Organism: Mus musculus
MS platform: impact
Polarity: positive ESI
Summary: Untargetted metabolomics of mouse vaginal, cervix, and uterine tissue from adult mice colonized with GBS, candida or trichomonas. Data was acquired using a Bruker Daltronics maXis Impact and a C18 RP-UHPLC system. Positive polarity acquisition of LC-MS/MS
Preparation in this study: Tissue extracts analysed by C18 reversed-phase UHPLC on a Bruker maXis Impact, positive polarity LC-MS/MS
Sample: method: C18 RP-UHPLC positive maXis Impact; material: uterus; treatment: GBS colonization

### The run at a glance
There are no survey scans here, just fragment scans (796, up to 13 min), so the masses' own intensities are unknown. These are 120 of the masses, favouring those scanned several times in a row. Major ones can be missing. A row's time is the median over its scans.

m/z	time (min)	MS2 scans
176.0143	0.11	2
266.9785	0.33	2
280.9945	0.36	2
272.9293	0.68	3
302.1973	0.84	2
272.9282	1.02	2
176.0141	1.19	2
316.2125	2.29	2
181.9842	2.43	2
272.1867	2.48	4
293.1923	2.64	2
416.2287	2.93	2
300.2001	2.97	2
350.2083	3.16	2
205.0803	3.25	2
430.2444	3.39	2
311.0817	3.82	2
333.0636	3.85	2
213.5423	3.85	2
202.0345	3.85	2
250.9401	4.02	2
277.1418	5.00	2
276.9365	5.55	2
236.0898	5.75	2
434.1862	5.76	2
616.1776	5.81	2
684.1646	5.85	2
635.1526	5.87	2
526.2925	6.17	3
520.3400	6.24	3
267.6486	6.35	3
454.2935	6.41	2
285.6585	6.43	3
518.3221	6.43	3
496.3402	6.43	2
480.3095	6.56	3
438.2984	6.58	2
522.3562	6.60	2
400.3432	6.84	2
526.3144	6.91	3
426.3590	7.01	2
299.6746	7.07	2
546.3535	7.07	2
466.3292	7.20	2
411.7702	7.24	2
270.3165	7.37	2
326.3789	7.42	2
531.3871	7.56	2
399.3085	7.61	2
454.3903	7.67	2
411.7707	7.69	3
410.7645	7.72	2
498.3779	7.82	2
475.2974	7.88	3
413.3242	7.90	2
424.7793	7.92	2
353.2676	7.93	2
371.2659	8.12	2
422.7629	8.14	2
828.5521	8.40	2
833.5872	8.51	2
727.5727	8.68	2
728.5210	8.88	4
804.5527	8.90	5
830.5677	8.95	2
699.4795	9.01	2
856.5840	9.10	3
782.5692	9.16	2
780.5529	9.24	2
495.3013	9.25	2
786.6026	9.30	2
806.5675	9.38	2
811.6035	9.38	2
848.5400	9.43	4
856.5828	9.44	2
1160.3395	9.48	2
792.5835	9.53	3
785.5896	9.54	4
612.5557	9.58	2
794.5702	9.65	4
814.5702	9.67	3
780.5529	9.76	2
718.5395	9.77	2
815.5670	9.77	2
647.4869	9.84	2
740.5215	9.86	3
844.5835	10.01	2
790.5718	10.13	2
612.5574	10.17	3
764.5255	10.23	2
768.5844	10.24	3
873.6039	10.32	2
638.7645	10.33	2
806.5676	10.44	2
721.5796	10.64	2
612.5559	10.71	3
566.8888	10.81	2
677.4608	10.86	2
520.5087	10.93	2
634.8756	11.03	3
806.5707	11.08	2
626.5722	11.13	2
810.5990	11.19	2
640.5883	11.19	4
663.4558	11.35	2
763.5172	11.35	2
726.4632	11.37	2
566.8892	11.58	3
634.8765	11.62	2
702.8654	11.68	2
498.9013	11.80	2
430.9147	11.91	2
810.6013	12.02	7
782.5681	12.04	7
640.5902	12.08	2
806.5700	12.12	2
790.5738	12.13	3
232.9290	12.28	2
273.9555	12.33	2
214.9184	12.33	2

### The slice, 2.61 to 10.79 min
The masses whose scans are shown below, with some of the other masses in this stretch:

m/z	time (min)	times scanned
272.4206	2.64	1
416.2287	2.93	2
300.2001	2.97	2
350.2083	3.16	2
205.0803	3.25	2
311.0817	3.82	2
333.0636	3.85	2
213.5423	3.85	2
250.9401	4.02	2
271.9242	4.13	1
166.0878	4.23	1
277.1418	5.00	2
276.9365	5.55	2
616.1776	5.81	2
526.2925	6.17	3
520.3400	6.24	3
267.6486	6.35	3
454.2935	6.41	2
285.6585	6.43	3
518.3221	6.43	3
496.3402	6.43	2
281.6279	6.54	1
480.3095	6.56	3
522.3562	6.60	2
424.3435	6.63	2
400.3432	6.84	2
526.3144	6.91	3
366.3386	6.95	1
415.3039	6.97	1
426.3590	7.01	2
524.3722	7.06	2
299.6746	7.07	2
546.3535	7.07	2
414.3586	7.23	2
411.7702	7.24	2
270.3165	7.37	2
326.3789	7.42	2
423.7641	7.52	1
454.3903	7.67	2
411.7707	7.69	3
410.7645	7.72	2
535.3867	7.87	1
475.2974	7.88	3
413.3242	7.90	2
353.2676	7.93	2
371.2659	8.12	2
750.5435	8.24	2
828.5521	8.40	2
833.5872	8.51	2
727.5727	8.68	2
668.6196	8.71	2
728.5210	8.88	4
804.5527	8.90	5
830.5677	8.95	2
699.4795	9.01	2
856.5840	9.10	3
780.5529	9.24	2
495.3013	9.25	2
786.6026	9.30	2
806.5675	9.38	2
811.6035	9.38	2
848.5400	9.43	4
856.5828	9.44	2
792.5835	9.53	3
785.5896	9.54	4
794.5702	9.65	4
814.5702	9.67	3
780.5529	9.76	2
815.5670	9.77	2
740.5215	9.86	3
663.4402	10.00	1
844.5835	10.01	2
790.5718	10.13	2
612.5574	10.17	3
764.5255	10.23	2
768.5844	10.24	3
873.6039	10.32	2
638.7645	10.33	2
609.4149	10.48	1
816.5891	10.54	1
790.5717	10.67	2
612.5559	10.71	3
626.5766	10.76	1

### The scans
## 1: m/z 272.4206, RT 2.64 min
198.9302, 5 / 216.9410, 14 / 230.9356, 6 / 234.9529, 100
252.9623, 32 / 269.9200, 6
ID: Reads as inorganic or metal-containing ion. Confidence 0.80.

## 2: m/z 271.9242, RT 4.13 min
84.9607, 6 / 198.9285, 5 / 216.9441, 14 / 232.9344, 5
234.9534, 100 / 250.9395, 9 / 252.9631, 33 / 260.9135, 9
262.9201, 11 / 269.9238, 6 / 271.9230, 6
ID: Reads as inorganic or metal-containing ion. Confidence 0.80.

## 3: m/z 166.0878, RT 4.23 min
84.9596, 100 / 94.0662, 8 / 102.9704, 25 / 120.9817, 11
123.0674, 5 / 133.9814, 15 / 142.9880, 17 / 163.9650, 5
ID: Ion formula C9H12NO2+; adduct and structure open. Much of the strong signal is not assigned to this ion.

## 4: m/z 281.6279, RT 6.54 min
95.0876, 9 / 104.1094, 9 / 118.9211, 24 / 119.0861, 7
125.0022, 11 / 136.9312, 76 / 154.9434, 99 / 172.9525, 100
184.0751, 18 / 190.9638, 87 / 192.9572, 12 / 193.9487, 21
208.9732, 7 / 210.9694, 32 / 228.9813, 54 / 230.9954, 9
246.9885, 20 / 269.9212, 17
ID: Reads as inorganic or metal-containing ion. Confidence 0.80.

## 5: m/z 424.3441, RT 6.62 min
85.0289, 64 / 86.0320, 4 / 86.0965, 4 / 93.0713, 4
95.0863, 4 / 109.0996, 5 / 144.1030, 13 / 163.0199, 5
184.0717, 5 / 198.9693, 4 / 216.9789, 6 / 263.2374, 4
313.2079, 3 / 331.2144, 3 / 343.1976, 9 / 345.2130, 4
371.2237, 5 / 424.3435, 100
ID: Ion formula C25H46NO4+; adduct and structure open. Confidence 0.98. Likely class: Fatty Acyls.
Annotated peaks: 424.3435 = C25H46NO4+ precursor; 263.2374 = C18H31O+; 144.1030 = C7H14NO2+; 95.0863 = C7H11+; 86.0965 = C5H12N+; 85.0289 = C4H5O2+

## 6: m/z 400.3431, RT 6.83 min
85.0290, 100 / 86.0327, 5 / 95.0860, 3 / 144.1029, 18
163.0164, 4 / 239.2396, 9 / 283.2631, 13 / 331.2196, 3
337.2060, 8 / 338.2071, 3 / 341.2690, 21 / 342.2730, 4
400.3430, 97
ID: Level 3: CAR 16:0 | C23H45NO4 | [M+H]+.
Annotated peaks: 400.3430 = C23H46NO4+ precursor; 341.2690 = C20H37O4+ (loss of C3H9N); 283.2631 = C18H35O2+; 144.1029 = C7H14NO2+; 85.0290 = C4H5O2+

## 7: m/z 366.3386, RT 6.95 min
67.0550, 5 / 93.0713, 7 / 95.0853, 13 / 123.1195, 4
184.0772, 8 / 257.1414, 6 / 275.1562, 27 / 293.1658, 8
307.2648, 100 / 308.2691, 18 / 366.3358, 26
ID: Precursor loses C3H9N to 307.2648. Ranked ion formulas (unconfirmed): C23H44NO2+, score 0.51. If right, neutral C23H43NO2, [M+H]+. Assuming C23H44NO2+: assigned product ions: 307.2648 C20H35O2+, 95.0853 C7H11+, 67.0550 C5H7+. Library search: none.

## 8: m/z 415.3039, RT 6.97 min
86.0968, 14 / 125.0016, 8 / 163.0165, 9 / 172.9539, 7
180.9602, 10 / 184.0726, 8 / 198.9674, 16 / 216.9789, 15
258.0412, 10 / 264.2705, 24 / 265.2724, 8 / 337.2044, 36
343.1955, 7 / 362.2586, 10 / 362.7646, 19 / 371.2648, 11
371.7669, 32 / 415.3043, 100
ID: Formula: undetermined. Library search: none.

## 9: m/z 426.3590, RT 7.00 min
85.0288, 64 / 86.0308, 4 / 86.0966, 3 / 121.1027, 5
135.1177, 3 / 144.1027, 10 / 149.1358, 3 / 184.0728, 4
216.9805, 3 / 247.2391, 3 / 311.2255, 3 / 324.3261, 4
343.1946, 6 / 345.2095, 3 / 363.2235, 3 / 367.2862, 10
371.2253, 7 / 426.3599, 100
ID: [M+H]+ of CAR 18:1, C25H47NO4 (rule-based lipid annotation).
Annotated peaks: 426.3599 = C25H48NO4+ precursor; 367.2862 = C22H39O4+ (loss of C3H9N); 324.3261 = C21H42NO+; 144.1027 = C7H14NO2+; 135.1177 = C10H15+; 121.1027 = C9H13+; 85.0288 = C4H5O2+

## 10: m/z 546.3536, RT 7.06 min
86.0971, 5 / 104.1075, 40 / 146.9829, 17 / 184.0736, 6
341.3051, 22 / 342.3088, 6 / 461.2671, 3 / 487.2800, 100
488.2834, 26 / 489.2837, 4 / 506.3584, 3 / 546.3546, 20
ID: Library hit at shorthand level: LPC 18:0 | C26H54NO7P | [M+Na]+. Belongs to lysophosphatidylcholine.
Annotated peaks: 546.3546 = C26H54NNaO7P+ precursor; 487.2800 = C23H45NaO7P+ (loss of C3H9N); 341.3051 = C21H41O3+; 146.9829 = C2H5NaO4P+; 104.1075 = C5H14NO+; 86.0971 = C5H12N+

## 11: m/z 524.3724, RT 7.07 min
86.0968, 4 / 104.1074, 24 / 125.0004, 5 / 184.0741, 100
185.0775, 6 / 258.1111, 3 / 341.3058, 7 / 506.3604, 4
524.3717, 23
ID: Elutes with scan 10, and together they fit one molecule, C26H54NO7P, as [M+Na]+ there and [M+H]+ here. [M+H]+ of LPC 18:0, C26H54NO7P (rule-based lipid annotation).
Annotated peaks: 524.3717 = C26H55NO7P+ precursor; 506.3604 = C26H53NO6P+ (loss of H2O); 341.3058 = C21H41O3+; 184.0741 = C5H15NO4P+; 125.0004 = C2H6O4P+; 104.1074 = C5H14NO+; 86.0968 = C5H12N+

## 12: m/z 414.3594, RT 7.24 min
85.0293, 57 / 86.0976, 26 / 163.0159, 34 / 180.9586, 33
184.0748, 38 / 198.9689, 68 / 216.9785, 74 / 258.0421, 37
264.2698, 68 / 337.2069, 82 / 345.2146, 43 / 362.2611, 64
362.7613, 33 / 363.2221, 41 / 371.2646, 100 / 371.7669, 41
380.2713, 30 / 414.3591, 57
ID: acylcarnitine; CAR 17:0; C24H47NO4; [M+H]+.
Annotated peaks: 414.3591 = C24H48NO4+ precursor; 264.2698 = C18H34N+; 86.0976 = C5H12N+; 85.0293 = C4H5O2+

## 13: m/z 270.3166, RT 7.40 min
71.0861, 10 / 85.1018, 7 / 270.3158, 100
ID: Ion formula C18H40N+; adduct and structure open. Confidence 1.00. Likely class: Organonitrogen compounds.
Annotated peaks: 270.3158 = C18H40N+ precursor; 85.1018 = C6H13+; 71.0861 = C5H11+

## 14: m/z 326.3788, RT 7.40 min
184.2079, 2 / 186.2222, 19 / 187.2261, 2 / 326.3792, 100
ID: [M]+ of C22H48N: Didecyl-dimethylammonium, CCCCCCCCCC[N+](C)(C)CCCCCCCCCC, or an isomer much like it. Confidence 0.96. Likely class: Organonitrogen compounds.
Annotated peaks: 326.3792 = C22H48N+ precursor; 186.2222 = C12H28N+

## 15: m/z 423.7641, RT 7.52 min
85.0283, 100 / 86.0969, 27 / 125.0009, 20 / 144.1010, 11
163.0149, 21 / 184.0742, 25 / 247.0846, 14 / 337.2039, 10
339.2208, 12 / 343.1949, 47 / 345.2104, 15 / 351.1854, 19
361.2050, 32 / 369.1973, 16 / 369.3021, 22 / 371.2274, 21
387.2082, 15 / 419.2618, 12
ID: Formula: undetermined. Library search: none.

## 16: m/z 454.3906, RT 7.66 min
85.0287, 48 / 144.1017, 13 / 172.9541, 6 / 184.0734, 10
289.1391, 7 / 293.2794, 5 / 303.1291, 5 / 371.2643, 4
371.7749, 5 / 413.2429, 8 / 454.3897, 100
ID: Ion formula C27H52NO4+; adduct and structure open. Confidence 0.93.
Annotated peaks: 454.3897 = C27H52NO4+ precursor; 144.1017 = C7H14NO2+; 85.0287 = C4H5O2+

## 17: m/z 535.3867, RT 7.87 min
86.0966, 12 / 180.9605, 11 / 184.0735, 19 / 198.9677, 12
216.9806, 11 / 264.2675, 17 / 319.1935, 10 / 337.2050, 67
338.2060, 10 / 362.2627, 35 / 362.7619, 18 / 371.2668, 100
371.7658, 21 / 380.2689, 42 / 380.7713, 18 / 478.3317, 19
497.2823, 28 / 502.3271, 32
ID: Formula: undetermined. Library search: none.

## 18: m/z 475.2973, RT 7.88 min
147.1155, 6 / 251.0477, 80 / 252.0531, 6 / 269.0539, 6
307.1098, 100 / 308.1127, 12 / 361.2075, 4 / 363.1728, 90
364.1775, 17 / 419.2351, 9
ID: C28H44O4P+; most likely C28H43O4P as [M+H]+. No structure assigned. Confidence 0.90. Likely class: Organic phosphoric acids and derivatives.
Annotated peaks: 419.2351 = C24H36O4P+ (loss of C4H8); 363.1728 = C20H28O4P+; 307.1098 = C16H20O4P+; 251.0477 = C12H12O4P+

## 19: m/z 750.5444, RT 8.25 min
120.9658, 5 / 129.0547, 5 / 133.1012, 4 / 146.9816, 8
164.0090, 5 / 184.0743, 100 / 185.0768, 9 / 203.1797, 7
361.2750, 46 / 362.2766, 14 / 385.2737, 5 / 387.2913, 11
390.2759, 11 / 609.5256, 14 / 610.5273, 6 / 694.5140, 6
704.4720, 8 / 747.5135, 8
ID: Ion formula C43H77NO7P+; adduct and structure open. Confidence 0.99. Likely class: Glycerophospholipids.
Annotated peaks: 609.5256 = C41H69O3+; 390.2759 = C20H41NO4P+; 387.2913 = C25H39O3+; 361.2750 = C23H37O3+; 203.1797 = C15H23+; 184.0743 = C5H15NO4P+; 133.1012 = C10H13+; 129.0547 = C6H9O3+

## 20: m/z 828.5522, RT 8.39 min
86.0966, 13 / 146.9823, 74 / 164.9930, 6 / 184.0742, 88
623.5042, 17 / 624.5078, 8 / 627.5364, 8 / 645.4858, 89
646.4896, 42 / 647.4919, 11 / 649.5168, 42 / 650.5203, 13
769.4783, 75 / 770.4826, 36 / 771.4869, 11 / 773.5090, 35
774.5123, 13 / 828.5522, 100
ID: Ion formula C46H80NNaO8P+; adduct and structure open. Confidence 0.98. Likely class: Glycerophospholipids.
Annotated peaks: 828.5522 = C46H80NNaO8P+ precursor; 773.5090 = C43H75NaO8P+ (loss of C3H5N); 769.4783 = C43H71NaO8P+ (loss of C3H9N); 164.9930 = C2H7NaO5P+; 146.9823 = C2H5NaO4P+; 86.0966 = C5H12N+

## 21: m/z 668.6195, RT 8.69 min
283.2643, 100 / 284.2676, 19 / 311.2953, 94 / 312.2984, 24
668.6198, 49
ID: Tentative composition C41H82NO5+.
Annotated peaks: 668.6198 = C41H82NO5+ precursor; 311.2953 = C20H39O2+; 283.2643 = C18H35O2+

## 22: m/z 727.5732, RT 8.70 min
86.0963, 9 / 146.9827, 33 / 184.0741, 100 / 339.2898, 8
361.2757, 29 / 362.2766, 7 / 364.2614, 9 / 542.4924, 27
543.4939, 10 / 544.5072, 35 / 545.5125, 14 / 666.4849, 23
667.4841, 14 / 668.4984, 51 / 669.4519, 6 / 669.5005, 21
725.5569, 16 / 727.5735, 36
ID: Ion formula C39H81N2NaO6P+; adduct and structure open. Confidence 0.91.
Annotated peaks: 727.5735 = C39H81N2NaO6P+ precursor; 668.4984 = C36H72NNaO6P+ (loss of C3H9N); 544.5072 = C34H67NNaO2+; 146.9827 = C2H5NaO4P+; 86.0963 = C5H12N+

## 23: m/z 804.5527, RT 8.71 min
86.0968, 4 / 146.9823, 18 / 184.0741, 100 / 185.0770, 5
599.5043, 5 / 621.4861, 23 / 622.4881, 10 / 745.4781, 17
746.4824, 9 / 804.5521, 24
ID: Lipid PC 38:7 (C46H78NO8P, [M+H]+); chains and positions are not fixed. Confidence 0.94.
Annotated peaks: 804.5521 = C46H79NO8P+ precursor; 746.4824 = C42H69NO8P+ (loss of C4H10); 599.5043 = C39H67O4+; 184.0741 = C5H15NO4P+

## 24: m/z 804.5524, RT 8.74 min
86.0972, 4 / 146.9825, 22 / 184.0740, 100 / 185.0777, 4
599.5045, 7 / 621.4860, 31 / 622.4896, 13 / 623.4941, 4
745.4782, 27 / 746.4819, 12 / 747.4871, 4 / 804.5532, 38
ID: Ion formula C44H80NNaO8P+; adduct and structure open. Confidence 0.98. Likely class: Glycerophospholipids.
Annotated peaks: 804.5532 = C44H80NNaO8P+ precursor; 745.4782 = C41H71NaO8P+ (loss of C3H9N); 146.9825 = C2H5NaO4P+; 86.0972 = C5H12N+

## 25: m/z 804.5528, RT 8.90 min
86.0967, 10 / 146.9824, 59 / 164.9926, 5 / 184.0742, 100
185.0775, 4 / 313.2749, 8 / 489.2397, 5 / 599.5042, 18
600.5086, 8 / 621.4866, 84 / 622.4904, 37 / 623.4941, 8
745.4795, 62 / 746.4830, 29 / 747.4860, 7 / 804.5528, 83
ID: Ion formula C44H80NNaO8P+; adduct and structure open. Confidence 0.98. Likely class: Glycerophospholipids.
Annotated peaks: 804.5528 = C44H80NNaO8P+ precursor; 745.4795 = C41H71NaO8P+ (loss of C3H9N); 489.2397 = C25H39NaO6P+; 313.2749 = C19H37O3+; 164.9926 = C2H7NaO5P+; 146.9824 = C2H5NaO4P+; 86.0967 = C5H12N+

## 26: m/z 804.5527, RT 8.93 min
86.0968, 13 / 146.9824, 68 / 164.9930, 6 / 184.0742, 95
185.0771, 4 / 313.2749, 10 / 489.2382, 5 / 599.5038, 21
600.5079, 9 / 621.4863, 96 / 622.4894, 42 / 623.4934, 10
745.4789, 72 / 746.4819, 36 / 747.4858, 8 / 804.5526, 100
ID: Ion formula C44H80NNaO8P+; adduct and structure open. Confidence 0.98. Likely class: Glycerophospholipids.
Annotated peaks: 804.5526 = C44H80NNaO8P+ precursor; 745.4789 = C41H71NaO8P+ (loss of C3H9N); 489.2382 = C25H39NaO6P+; 313.2749 = C19H37O3+; 164.9930 = C2H7NaO5P+; 146.9824 = C2H5NaO4P+; 86.0968 = C5H12N+

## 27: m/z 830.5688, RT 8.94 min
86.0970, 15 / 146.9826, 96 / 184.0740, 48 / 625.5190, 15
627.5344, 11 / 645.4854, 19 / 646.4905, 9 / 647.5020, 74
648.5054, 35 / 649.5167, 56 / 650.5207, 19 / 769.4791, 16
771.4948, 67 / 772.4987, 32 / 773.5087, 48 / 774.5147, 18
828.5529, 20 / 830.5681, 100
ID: Lipid PC 38:5 (C46H82NO8P, [M+Na]+); chains and positions are not fixed. Confidence 0.94.
Annotated peaks: 830.5681 = C46H82NNaO8P+ precursor; 773.5087 = C43H75NaO8P+ (loss of C3H7N); 771.4948 = C43H73NaO8P+ (loss of C3H9N); 146.9826 = C2H5NaO4P+; 86.0970 = C5H12N+

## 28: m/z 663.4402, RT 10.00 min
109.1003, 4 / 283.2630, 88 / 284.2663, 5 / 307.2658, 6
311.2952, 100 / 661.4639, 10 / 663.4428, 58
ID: Ranked ion formulas (unconfirmed): C38H64O7P+, score 0.19. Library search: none.

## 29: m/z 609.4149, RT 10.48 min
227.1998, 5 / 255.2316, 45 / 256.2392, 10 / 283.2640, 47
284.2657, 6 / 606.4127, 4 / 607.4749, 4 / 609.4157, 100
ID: Ranked ion formulas (unconfirmed): C38H57O6+, score 0.18. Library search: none.

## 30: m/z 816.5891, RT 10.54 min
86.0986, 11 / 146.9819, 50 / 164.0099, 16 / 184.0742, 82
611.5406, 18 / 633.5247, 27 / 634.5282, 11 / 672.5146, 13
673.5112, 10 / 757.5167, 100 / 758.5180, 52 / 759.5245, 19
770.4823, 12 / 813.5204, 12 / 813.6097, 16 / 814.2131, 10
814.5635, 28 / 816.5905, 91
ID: Likely the lipid PC O-38:5 (C46H84NO7P, [M+Na]+). Confidence 0.79.
Annotated peaks: 816.5905 = C46H84NNaO7P+ precursor; 759.5245 = C42H75NNaO7P+•; 757.5167 = C43H75NaO7P+ (loss of C3H9N); 164.0099 = C2H8NNaO4P+; 146.9819 = C2H5NaO4P+

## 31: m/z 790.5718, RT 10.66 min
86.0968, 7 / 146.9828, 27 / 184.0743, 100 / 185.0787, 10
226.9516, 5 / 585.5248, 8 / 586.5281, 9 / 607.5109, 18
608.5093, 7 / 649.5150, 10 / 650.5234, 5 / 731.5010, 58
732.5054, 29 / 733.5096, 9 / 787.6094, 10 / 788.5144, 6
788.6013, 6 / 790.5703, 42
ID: Tentative composition C44H82NNaO7P+. Confidence 0.74. Likely class: Glycerophospholipids.
Annotated peaks: 790.5703 = C44H82NNaO7P+ precursor; 732.5054 = C41H74NaO7P+•; 731.5010 = C41H73NaO7P+ (loss of C3H9N); 650.5234 = C37H74NNaO4P+; 146.9828 = C2H5NaO4P+; 86.0968 = C5H12N+

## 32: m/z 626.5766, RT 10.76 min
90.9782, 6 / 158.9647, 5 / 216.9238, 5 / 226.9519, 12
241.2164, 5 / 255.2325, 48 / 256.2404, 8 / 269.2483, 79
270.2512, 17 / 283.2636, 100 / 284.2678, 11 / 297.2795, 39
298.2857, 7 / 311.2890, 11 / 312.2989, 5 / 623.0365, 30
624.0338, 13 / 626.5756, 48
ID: Ranked ion formulas (unconfirmed): C38H76NO5+, score 0.19. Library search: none.

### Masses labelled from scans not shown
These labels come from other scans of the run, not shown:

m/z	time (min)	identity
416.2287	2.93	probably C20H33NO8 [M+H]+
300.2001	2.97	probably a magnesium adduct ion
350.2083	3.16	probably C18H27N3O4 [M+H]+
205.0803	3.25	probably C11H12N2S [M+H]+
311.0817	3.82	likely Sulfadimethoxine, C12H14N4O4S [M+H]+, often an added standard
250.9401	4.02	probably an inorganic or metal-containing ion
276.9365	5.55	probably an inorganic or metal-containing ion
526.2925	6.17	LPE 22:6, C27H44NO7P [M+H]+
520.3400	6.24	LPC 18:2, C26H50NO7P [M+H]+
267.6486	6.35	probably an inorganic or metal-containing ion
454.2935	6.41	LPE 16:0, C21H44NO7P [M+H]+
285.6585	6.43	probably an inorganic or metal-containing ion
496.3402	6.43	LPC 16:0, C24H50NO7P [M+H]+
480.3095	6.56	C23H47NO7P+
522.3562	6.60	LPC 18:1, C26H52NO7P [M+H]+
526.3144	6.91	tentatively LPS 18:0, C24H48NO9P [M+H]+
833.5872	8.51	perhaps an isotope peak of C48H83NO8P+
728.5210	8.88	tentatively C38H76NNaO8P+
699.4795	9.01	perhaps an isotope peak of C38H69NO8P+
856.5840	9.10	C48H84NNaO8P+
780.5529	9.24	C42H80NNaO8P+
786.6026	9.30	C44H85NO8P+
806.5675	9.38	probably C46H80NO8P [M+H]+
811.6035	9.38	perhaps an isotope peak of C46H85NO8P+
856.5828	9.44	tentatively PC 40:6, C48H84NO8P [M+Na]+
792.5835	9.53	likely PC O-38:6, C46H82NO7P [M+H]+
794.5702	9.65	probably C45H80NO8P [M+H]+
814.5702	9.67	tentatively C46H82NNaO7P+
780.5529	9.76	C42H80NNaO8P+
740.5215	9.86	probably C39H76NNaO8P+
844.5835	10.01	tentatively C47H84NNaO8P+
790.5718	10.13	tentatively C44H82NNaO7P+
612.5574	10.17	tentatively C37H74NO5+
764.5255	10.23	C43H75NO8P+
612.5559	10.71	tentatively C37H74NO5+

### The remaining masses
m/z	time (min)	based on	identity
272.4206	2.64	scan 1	probably an inorganic or metal-containing ion
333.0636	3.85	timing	probably [M+Na]+ of the molecule that gives 311.0817 (likely Sulfadimethoxine), often an added standard
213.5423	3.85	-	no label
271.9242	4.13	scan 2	probably an inorganic or metal-containing ion
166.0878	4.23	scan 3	probably C9H12NO2+ (the spectrum may be mixed)
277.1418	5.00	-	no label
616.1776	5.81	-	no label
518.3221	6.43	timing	probably [M+Na]+ of the molecule that gives 496.3402 (LPC 16:0)
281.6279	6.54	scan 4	probably an inorganic or metal-containing ion
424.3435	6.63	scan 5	C25H46NO4+
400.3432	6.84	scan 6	CAR 16:0, C23H45NO4 [M+H]+
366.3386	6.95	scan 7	no label
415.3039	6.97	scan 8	no label
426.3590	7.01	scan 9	CAR 18:1, C25H47NO4 [M+H]+
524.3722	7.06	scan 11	LPC 18:0, C26H54NO7P [M+H]+
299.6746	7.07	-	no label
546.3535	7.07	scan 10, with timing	probably [M+Na]+ of the molecule that gives 524.3722 (LPC 18:0)
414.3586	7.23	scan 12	CAR 17:0, C24H47NO4 [M+H]+
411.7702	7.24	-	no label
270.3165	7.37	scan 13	C18H40N+
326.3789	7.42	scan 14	Didecyl-dimethylammonium or an isomer, C22H48N [M]+, usually a lab contaminant
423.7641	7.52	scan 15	no label
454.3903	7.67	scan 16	C27H52NO4+
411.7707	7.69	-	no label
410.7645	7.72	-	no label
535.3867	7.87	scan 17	no label
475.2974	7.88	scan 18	probably C28H43O4P [M+H]+
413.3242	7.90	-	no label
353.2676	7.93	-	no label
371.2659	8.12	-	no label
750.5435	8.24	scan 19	C43H77NO7P+
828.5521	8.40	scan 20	C46H80NNaO8P+
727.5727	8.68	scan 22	C39H81N2NaO6P+
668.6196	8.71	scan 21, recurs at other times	tentatively C41H82NO5+ (perhaps background, or a peak's tail)
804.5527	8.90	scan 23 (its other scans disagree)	PC 38:7, C46H78NO8P [M+H]+
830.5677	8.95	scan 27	PC 38:5, C46H82NO8P [M+Na]+
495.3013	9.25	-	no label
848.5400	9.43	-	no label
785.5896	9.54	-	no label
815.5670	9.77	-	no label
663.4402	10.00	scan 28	no label
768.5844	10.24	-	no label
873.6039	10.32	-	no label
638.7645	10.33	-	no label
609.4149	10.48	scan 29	no label
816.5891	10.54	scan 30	likely PC O-38:5, C46H84NO7P [M+Na]+
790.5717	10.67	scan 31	tentatively C44H82NNaO7P+
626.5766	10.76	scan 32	no label

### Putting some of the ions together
- At 3.82 min, 2 masses probably come from one molecule, likely Sulfadimethoxine (C12H14N4O4S), often an added standard: 311.0817 [M+H]+ and 333.0636 [M+Na]+.
- At 6.43 min, 2 masses probably come from one molecule, LPC 16:0 (C24H50NO7P): 496.3402 [M+H]+ and 518.3221 [M+Na]+.
- At 7.06 min, 2 masses probably come from one molecule, LPC 18:0 (C26H54NO7P): 524.3722 [M+H]+ and 546.3535 [M+Na]+.